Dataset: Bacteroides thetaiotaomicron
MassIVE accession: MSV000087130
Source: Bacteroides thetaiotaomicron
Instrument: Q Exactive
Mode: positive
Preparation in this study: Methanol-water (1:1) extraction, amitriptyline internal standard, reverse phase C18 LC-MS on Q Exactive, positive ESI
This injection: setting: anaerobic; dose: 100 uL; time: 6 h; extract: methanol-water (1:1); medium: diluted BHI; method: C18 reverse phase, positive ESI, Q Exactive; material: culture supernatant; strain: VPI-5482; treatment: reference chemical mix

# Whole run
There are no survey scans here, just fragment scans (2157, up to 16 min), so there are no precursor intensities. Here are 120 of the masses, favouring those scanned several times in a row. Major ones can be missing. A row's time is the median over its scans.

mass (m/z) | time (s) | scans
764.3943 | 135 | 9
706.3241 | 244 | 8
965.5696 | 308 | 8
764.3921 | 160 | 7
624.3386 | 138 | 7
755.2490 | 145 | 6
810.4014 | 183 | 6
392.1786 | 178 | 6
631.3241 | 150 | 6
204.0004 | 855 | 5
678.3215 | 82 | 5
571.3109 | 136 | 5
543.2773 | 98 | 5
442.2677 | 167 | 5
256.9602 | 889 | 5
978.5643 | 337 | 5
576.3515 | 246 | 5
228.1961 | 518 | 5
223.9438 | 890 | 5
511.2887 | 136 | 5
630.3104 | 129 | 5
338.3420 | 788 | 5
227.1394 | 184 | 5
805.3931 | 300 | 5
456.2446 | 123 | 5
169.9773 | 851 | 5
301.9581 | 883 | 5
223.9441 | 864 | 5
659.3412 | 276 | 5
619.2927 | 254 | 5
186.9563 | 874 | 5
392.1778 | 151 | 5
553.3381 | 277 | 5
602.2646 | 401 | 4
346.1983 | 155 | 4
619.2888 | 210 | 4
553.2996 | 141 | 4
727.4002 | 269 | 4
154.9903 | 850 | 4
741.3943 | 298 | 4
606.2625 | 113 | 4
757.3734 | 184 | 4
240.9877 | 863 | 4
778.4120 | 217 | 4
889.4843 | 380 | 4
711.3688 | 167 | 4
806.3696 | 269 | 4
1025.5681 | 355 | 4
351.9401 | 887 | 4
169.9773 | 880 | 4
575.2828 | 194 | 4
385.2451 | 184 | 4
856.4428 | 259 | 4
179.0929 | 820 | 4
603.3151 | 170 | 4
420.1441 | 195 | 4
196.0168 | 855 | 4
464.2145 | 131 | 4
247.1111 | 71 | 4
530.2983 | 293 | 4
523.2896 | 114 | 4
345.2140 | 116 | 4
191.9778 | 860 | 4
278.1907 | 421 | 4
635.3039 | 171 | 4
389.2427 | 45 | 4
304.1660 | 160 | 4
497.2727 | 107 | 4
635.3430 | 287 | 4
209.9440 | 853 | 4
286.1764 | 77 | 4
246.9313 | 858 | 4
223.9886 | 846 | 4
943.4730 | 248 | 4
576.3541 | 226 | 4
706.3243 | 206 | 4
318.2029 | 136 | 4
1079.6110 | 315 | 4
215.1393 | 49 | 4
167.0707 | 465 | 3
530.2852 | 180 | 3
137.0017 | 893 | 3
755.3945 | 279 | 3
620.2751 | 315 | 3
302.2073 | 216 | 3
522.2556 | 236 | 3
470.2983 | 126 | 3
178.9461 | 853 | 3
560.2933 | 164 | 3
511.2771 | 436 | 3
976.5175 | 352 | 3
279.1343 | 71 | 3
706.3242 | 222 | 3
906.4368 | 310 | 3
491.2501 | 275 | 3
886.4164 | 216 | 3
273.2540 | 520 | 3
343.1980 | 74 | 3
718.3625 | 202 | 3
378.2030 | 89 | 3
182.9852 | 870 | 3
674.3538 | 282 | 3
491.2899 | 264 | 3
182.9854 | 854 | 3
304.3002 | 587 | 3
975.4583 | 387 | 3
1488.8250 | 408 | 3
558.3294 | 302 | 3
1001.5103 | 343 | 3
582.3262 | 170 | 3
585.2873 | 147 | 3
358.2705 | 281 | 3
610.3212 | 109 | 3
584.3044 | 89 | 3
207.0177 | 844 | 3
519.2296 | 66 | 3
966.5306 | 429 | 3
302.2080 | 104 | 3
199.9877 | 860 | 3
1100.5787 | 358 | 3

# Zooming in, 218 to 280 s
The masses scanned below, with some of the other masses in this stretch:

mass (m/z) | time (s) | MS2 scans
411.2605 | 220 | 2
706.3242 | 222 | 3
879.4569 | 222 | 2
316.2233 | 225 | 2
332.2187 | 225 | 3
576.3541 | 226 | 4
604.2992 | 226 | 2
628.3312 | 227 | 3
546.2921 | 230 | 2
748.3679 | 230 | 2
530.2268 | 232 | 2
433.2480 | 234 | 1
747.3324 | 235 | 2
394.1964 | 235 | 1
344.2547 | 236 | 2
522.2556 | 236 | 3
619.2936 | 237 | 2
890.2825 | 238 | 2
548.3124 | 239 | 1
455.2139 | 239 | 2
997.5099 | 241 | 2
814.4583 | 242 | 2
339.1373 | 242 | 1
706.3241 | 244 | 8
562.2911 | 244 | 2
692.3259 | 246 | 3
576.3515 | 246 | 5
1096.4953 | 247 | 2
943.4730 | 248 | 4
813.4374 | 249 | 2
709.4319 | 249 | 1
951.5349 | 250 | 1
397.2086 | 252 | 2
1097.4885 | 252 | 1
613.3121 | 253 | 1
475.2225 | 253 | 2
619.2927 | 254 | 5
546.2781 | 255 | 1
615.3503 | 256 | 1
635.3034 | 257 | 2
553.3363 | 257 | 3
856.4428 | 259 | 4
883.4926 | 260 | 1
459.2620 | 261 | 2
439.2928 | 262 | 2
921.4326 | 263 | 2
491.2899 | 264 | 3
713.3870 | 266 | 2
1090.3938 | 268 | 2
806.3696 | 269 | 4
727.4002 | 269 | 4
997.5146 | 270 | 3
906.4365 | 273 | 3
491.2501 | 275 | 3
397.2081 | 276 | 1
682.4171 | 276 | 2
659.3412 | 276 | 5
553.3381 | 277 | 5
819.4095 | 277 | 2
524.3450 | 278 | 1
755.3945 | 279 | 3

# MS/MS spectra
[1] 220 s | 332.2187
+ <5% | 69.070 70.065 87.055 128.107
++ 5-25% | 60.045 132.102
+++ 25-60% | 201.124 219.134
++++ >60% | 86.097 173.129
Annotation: Ion C15H30N3O5+, likely [M+H]+ of C15H29N3O5; structure open. (p = 1.00).
Ranked candidates for C15H29N3O5 [M+H]+: 11% Ile-Ser-Ile, CCC(C)C(N)C(=O)NC(CO)C(=O)NC(C(=O)O)C(C)CC | 6% Leu-Ser-Leu, CC(C)CC(N)C(=O)NC(CO)C(=O)NC(CC(C)C)C(=O)O | 4% Ile-Ser-Leu, CCC(C)C(N)C(=O)NC(CO)C(=O)NC(CC(C)C)C(=O)O | 4% Leu-Ser-Ile, CCC(C)C(NC(=O)C(CO)NC(=O)C(N)CC(C)C)C(=O)O | 75% not listed
Annotated peaks: 219.134: C9H19N2O4+ | 201.124: C9H17N2O3+ | 173.129: C8H17N2O2+ | 132.102: C6H14NO2+ | 86.097: C5H12N+ | 69.070: C5H9+ | 60.045: C2H6NO+

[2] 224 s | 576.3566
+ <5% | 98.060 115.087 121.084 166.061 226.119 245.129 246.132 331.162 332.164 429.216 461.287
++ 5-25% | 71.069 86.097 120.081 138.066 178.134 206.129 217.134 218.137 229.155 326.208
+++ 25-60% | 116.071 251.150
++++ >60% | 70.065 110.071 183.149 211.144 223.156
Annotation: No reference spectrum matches. No confident formula. Small ions: 138.066 C6H8N3O+, 120.081 C8H10N+, 116.071 C5H10NO2+, 110.071 C5H8N3+, 86.097 C5H12N+, 70.065 C4H8N+. Possible markers: 110.071 (histidine immonium), 70.065 (proline immonium).

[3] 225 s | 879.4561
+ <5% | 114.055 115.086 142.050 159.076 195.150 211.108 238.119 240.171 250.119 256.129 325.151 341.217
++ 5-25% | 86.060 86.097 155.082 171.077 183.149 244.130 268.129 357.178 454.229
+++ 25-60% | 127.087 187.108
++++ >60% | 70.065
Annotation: Ion formula probably C39H63N10O13+. (p = 0.66).
Annotated peaks: 268.129: C12H18N3O4+ | 256.129: C11H18N3O4+ | 211.108: C10H15N2O3+ | 187.108: C8H15N2O3+ | 183.149: C10H19N2O+ | 171.077: C7H11N2O3+ | 155.082: C7H11N2O2+ | 127.087: C6H11N2O+ | 86.097: C5H12N+ | 86.060: C4H8NO+ | 70.065: C4H8N+

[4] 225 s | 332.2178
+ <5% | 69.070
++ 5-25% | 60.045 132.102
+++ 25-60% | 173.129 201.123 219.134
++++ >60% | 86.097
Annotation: Ion C15H30N3O5+, likely [M+H]+ of C15H29N3O5; structure open. (p = 1.00).
Ranked candidates for C15H29N3O5 [M+H]+: 11% Ile-Ser-Ile, CCC(C)C(N)C(=O)NC(CO)C(=O)NC(C(=O)O)C(C)CC | 6% Leu-Ser-Leu, CC(C)CC(N)C(=O)NC(CO)C(=O)NC(CC(C)C)C(=O)O | 4% Ile-Ser-Leu, CCC(C)C(N)C(=O)NC(CO)C(=O)NC(CC(C)C)C(=O)O | 4% Leu-Ser-Ile, CCC(C)C(NC(=O)C(CO)NC(=O)C(N)CC(C)C)C(=O)O | 75% not listed
Annotated peaks: 219.134: C9H19N2O4+ | 201.123: C9H17N2O3+ | 173.129: C8H17N2O2+ | 132.102: C6H14NO2+ | 86.097: C5H12N+ | 60.045: C2H6NO+

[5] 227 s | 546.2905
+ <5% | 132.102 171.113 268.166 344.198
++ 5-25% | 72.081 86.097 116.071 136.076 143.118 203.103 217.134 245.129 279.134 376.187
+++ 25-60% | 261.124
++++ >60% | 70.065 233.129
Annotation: Tentatively CC(N)C(=O)NC(C(=O)N1CCCC1C(=O)NC(Cc1ccc(O)cc1)C(=O)N1CCCC1C(=O)O)C(C)C or a related isomer (C27H39N5O7, [M+H]+). (p = 0.58). Likely class: Polypeptides.
Annotated peaks: 376.187: C19H26N3O5+ | 279.134: C14H19N2O4+ | 261.124: C14H17N2O3+ | 245.129: C14H17N2O2+ | 233.129: C13H17N2O2+ | 217.134: C13H17N2O+ | 203.103: C8H15N2O4+ | 171.113: C8H15N2O2+ | 143.118: C7H15N2O+ | 136.076: C8H10NO+ | 116.071: C5H10NO2+ | 86.097: C5H12N+ | 72.081: C4H10N+ | 70.065: C4H8N+

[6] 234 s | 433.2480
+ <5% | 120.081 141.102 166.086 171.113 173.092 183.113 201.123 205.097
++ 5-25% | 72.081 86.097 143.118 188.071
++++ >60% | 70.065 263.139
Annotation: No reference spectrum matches. Formula candidates: C27H33N2O3+, score 0.09. Small ions: 143.118 C7H15N2O+, 86.097 C5H12N+, 72.081 C4H10N+, 70.065 C4H8N+. Possible markers: 70.065 (proline immonium).

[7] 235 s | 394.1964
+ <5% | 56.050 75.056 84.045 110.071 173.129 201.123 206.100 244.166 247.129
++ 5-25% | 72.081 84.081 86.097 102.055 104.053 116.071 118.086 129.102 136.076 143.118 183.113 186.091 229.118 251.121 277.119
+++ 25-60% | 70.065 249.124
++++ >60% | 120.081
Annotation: Ion C19H28N3O6+, likely [M+H]+ of C19H27N3O6; structure open. (p = 0.97).
Ranked candidates for C19H27N3O6 [M+H]+: 24% Phe-Glu-Val, CC(C)C(NC(=O)C(CCC(=O)O)NC(=O)C(N)Cc1ccccc1)C(=O)O | 8% Glu-Phe-Val, CC(C)C(NC(=O)C(Cc1ccccc1)NC(=O)C(N)CCC(=O)O)C(=O)O | 68% not listed
Annotated peaks: 277.119: C14H17N2O4+ | 249.124: C13H17N2O3+ | 229.118: C10H17N2O4+ | 186.091: C12H12NO+ | 183.113: C9H15N2O2+ | 143.118: C7H15N2O+ | 136.076: C8H10NO+ | 129.102: C6H13N2O+ | 120.081: C8H10N+ | 118.086: C5H12NO2+ | 116.071: C5H10NO2+ | 110.071: C5H8N3+ | 102.055: C4H8NO2+ | 86.097: C5H12N+ | 84.081: C5H10N+ | 84.045: C4H6NO+ | 72.081: C4H10N+ | 70.065: C4H8N+

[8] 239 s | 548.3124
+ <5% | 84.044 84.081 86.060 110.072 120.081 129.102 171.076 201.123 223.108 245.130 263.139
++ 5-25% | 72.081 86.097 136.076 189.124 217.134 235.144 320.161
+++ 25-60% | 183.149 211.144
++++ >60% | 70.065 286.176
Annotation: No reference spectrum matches. Formula candidates: C32H42N3O5+, score 0.40. Small ions: 136.076 C8H10NO+, 86.097 C5H12N+, 72.081 C4H10N+, 70.065 C4H8N+. Possible markers: 136.076 (tyrosine immonium), 86.097 (leucine or isoleucine immonium), 70.065 (proline immonium).

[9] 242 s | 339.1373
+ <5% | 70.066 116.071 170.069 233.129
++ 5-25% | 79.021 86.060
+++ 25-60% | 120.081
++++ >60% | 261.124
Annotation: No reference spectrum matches. Formula candidates: C16H23N2O4S+, score 0.84. Top candidate: [M+H]+ of C16H22N2O4S. Under C16H23N2O4S+: assigned ions: 261.124 C14H17N2O3+, 233.129 C13H17N2O2+, 120.081 C8H10N+, 86.060 C4H8NO+, 79.021 C2H7OS+.

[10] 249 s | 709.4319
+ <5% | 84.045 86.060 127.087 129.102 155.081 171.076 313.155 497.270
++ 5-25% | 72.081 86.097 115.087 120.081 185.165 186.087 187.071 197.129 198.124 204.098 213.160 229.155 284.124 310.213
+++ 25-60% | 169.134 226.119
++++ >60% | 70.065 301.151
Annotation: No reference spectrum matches. No confident formula. Small ions: 169.134 C9H17N2O+, 120.081 C8H10N+, 115.087 C5H11N2O+, 86.097 C5H12N+, 72.081 C4H10N+, 70.065 C4H8N+. Possible markers: 70.065 (proline immonium).

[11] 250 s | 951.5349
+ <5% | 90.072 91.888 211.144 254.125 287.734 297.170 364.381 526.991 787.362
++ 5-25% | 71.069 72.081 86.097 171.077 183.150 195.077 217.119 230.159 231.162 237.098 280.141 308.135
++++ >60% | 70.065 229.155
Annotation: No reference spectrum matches. No confident formula. Small ions: 171.077 C7H11N2O3+, 86.097 C5H12N+, 72.081 C4H10N+, 70.065 C4H8N+. Possible markers: 70.065 (proline immonium).

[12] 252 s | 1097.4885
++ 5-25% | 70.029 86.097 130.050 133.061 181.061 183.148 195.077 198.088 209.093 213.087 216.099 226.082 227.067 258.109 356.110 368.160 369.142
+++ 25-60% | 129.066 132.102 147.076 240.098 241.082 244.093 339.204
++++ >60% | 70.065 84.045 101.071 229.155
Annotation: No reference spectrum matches. No confident formula. Small ions: 147.076 C5H11N2O3+, 132.102 C6H14NO2+, 130.050 C5H8NO3+, 129.066 C5H9N2O2+, 101.071 C4H9N2O+, 86.097 C5H12N+, 84.045 C4H6NO+, 70.065 C4H8N+, 70.029 C3H4NO+. Possible markers: 86.097 (leucine or isoleucine immonium), 84.045 (glutamate or glutamine fragment), 70.065 (proline immonium).

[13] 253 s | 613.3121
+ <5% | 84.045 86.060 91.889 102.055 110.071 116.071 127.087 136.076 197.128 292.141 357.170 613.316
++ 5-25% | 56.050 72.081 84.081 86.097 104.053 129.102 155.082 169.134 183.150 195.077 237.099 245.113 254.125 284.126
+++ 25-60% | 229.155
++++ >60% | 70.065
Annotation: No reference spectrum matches. Formula candidates: C33H45N2O9+, score 0.17. Small ions: 169.134 C9H17N2O+, 155.082 C7H11N2O2+, 129.102 C6H13N2O+, 86.097 C5H12N+, 84.081 C5H10N+, 72.081 C4H10N+, 70.065 C4H8N+, 56.050 C3H6N+. Possible markers: 86.097 (leucine or isoleucine immonium), 70.065 (proline immonium).

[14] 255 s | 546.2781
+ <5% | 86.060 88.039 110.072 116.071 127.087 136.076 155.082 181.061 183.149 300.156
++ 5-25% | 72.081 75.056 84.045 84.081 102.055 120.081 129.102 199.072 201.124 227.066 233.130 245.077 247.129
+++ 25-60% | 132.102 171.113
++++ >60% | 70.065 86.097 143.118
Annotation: Ion C23H40N5O10+, likely [M+H]+ of C23H39N5O10; structure open. (p = 0.74).
Annotated peaks: 247.129: C10H19N2O5+ | 245.077: C9H13N2O6+ | 233.130: C13H17N2O2+ | 227.066: C9H11N2O5+ | 201.124: C9H17N2O3+ | 199.072: C8H11N2O4+ | 183.149: C10H19N2O+ | 181.061: C8H9N2O3+ | 171.113: C8H15N2O2+ | 155.082: C7H11N2O2+ | 143.118: C7H15N2O+ | 136.076: C8H10NO+ | 132.102: C6H14NO2+ | 129.102: C6H13N2O+ | 120.081: C8H10N+ | 110.072: C5H8N3+ | 102.055: C4H8NO2+ | 86.097: C5H12N+ | 86.060: C4H8NO+ | 84.081: C5H10N+ | 84.045: C4H6NO+ | 75.056: C2H7N2O+ | 72.081: C4H10N+ | 70.065: C4H8N+

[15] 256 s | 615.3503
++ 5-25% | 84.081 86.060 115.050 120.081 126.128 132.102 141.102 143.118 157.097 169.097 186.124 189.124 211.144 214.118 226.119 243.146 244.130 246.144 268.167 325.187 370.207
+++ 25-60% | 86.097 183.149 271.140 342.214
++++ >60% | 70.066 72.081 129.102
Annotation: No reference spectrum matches. Formula candidates: C31H47N6O7+, score 0.11. Small ions: 169.097 C8H13N2O2+, 157.097 C7H13N2O2+, 143.118 C7H15N2O+, 141.102 C7H13N2O+, 132.102 C6H14NO2+, 129.102 C6H13N2O+, 126.128 C8H16N+, 120.081 C8H10N+, 115.050 C4H7N2O2+, 86.097 C5H12N+, 86.060 C4H8NO+, 84.081 C5H10N+, 72.081 C4H10N+, 70.066 C4H8N+. Possible markers: 86.097 (leucine or isoleucine immonium), 70.066 (proline immonium).

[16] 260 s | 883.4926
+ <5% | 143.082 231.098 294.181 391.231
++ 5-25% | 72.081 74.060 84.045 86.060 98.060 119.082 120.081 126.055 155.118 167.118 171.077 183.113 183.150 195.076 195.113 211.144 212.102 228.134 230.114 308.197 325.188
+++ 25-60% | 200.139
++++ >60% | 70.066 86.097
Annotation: Ion formula probably C39H67N10O13+. (p = 0.72).
Annotated peaks: 308.197: C16H26N3O3+ | 294.181: C15H24N3O3+ | 231.098: C9H15N2O5+ | 230.114: C9H16N3O4+ | 228.134: C10H18N3O3+ | 211.144: C11H19N2O2+ | 200.139: C9H18N3O2+ | 195.113: C10H15N2O2+ | 195.076: C9H11N2O3+ | 183.150: C10H19N2O+ | 183.113: C9H15N2O2+ | 171.077: C7H11N2O3+ | 167.118: C9H15N2O+ | 155.118: C8H15N2O+ | 143.082: C6H11N2O2+ | 126.055: C6H8NO2+ | 120.081: C8H10N+ | 119.082: C4H11N2O2+ | 98.060: C5H8NO+ | 86.097: C5H12N+ | 86.060: C4H8NO+ | 84.045: C4H6NO+ | 74.060: C3H8NO+ | 72.081: C4H10N+ | 70.066: C4H8N+

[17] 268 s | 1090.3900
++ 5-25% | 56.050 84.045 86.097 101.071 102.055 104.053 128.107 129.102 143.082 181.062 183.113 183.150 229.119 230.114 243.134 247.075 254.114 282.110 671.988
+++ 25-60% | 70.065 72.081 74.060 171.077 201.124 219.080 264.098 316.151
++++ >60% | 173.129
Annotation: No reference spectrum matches. No confident formula. Small ions: 173.129 C8H17N2O2+, 171.077 C7H11N2O3+, 143.082 C6H11N2O2+, 129.102 C6H13N2O+, 128.107 C7H14NO+, 102.055 C4H8NO2+, 101.071 C4H9N2O+, 86.097 C5H12N+, 84.045 C4H6NO+, 74.060 C3H8NO+, 72.081 C4H10N+, 70.065 C4H8N+, 56.050 C3H6N+. Possible markers: 84.045 (glutamate or glutamine fragment), 70.065 (proline immonium).

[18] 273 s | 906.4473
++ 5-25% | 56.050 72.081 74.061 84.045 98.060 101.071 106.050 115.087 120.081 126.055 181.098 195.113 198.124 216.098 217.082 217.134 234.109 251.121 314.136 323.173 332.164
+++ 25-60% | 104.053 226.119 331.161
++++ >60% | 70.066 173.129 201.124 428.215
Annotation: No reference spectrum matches. No confident formula. Small ions: 173.129 C8H17N2O2+, 126.055 C6H8NO2+, 120.081 C8H10N+, 115.087 C5H11N2O+, 106.050 C3H8NO3+, 101.071 C4H9N2O+, 98.060 C5H8NO+, 84.045 C4H6NO+, 74.061 C3H8NO+, 72.081 C4H10N+, 70.066 C4H8N+. Possible markers: 70.066 (proline immonium).

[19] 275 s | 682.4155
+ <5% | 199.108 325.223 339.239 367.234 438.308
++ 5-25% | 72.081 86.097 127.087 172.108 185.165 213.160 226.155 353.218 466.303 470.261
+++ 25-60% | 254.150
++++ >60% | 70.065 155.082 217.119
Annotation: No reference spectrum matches. No confident formula. Small ions: 172.108 C7H14N3O2+, 155.082 C7H11N2O2+, 127.087 C6H11N2O+, 86.097 C5H12N+, 72.081 C4H10N+, 70.065 C4H8N+. Possible markers: 70.065 (proline immonium).

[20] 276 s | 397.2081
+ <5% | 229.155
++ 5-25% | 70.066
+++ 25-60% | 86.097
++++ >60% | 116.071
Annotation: Ion C18H29N4O6+, likely [M+H]+ of C18H28N4O6; structure open. (p = 0.87).
Ranked candidates for C18H28N4O6 [M+H]+: 14% CC(C)CC(NC(=O)CNC(=O)C1CCC(=O)N1)C(=O)N1CCCC1C(=O)O (in silico) | 6% CCC(C)C(NC(=O)CNC(=O)C1CCC(=O)N1)C(=O)N1CCCC1C(=O)O (in silico) | 80% not listed
Annotated peaks: 116.071: C5H10NO2+ | 86.097: C5H12N+ | 70.066: C4H8N+

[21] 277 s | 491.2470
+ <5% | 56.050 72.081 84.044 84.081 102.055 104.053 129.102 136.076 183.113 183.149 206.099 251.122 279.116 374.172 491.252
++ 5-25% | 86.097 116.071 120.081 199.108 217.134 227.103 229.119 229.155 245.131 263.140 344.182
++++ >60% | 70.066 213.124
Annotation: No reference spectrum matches. No confident formula. Small ions: 120.081 C8H10N+, 116.071 C5H10NO2+, 86.097 C5H12N+, 70.066 C4H8N+. Possible markers: 120.081 (phenylalanine immonium), 70.066 (proline immonium).

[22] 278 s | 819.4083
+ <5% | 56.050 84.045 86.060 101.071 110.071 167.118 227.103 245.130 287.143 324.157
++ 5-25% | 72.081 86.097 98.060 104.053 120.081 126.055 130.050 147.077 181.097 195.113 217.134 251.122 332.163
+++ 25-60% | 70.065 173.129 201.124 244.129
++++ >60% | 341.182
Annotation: Ion formula probably C38H59N8O10S+. (p = 0.75).
Annotated peaks: 341.182: C15H25N4O5+ | 244.129: C10H18N3O4+ | 217.134: C13H17N2O+ | 201.124: C9H17N2O3+ | 173.129: C8H17N2O2+ | 147.077: C5H11N2O3+ | 130.050: C5H8NO3+ | 126.055: C6H8NO2+ | 120.081: C8H10N+ | 104.053: C4H10NS+ | 98.060: C5H8NO+ | 86.097: C5H12N+ | 72.081: C4H10N+ | 70.065: C4H8N+ | 56.050: C3H6N+

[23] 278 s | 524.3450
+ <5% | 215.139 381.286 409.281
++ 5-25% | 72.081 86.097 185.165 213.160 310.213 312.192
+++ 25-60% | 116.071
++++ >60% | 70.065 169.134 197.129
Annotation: Tentatively CC(C)CC(NC(=O)C(N)C(C)C)C(=O)N1CCCC1C(=O)NC(C(=O)N1CCCC1C(=O)O)C(C)C or a related isomer (C26H45N5O6, [M+H]+). (p = 0.61). Likely class: Polypeptides.
Annotated peaks: 312.192: C15H26N3O4+ | 310.213: C16H28N3O3+ | 213.160: C11H21N2O2+ | 197.129: C10H17N2O2+ | 185.165: C10H21N2O+ | 169.134: C9H17N2O+ | 116.071: C5H10NO2+ | 86.097: C5H12N+ | 72.081: C4H10N+ | 70.065: C4H8N+

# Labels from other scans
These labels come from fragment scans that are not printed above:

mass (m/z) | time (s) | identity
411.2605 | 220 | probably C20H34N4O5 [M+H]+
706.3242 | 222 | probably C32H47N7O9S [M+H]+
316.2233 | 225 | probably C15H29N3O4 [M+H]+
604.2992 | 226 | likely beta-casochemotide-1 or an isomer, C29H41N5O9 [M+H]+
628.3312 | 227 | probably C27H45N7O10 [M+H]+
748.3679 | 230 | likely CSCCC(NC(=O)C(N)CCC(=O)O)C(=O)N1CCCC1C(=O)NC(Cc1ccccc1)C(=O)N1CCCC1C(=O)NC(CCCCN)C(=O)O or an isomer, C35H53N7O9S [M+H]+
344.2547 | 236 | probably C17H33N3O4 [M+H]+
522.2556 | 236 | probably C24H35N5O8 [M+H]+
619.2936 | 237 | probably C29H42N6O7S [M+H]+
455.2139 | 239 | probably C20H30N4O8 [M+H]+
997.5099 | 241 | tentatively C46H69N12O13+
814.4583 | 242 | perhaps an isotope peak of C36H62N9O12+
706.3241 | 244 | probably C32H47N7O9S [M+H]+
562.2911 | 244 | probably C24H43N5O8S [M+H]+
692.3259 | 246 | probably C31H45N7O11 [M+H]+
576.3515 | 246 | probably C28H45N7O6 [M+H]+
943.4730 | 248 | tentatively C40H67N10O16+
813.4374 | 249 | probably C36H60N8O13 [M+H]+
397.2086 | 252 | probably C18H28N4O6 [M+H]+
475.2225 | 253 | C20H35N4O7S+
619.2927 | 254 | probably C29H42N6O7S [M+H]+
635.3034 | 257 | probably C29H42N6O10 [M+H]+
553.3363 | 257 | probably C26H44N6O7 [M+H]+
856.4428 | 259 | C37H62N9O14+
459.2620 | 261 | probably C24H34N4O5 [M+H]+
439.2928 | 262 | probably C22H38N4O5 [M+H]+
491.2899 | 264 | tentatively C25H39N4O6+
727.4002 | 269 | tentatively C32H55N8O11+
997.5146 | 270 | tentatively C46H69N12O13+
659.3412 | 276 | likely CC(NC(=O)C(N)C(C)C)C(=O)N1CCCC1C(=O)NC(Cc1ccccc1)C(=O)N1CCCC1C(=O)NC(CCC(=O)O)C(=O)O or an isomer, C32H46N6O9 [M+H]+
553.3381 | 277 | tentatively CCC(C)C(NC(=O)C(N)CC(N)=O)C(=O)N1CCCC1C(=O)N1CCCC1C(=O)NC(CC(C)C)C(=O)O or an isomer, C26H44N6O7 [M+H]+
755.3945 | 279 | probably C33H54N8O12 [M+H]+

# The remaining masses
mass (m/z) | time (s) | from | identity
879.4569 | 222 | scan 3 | tentatively C39H63N10O13+
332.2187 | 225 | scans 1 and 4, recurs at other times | probably C15H29N3O5 [M+H]+ (perhaps background, or a peak's tail)
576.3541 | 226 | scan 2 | no label
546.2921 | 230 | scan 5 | tentatively CC(N)C(=O)NC(C(=O)N1CCCC1C(=O)NC(Cc1ccc(O)cc1)C(=O)N1CCCC1C(=O)O)C(C)C or an isomer, C27H39N5O7 [M+H]+
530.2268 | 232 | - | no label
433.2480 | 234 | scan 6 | no label
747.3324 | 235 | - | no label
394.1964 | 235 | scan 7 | probably C19H27N3O6 [M+H]+
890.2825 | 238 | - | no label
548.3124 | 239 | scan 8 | no label
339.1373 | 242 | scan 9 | no label
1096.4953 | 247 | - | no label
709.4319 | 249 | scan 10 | no label
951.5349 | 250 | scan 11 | no label
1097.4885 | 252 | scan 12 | no label
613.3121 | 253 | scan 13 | no label
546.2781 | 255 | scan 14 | probably C23H39N5O10 [M+H]+
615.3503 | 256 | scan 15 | no label
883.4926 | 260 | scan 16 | tentatively C39H67N10O13+
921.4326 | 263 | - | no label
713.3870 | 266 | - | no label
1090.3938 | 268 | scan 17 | no label
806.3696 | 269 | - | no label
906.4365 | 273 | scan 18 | no label
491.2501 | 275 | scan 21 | no label
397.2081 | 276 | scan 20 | probably C18H28N4O6 [M+H]+
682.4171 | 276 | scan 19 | no label
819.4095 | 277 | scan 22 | tentatively C38H59N8O10S+
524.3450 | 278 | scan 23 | tentatively CC(C)CC(NC(=O)C(N)C(C)C)C(=O)N1CCCC1C(=O)NC(C(=O)N1CCCC1C(=O)O)C(C)C or an isomer, C26H45N5O6 [M+H]+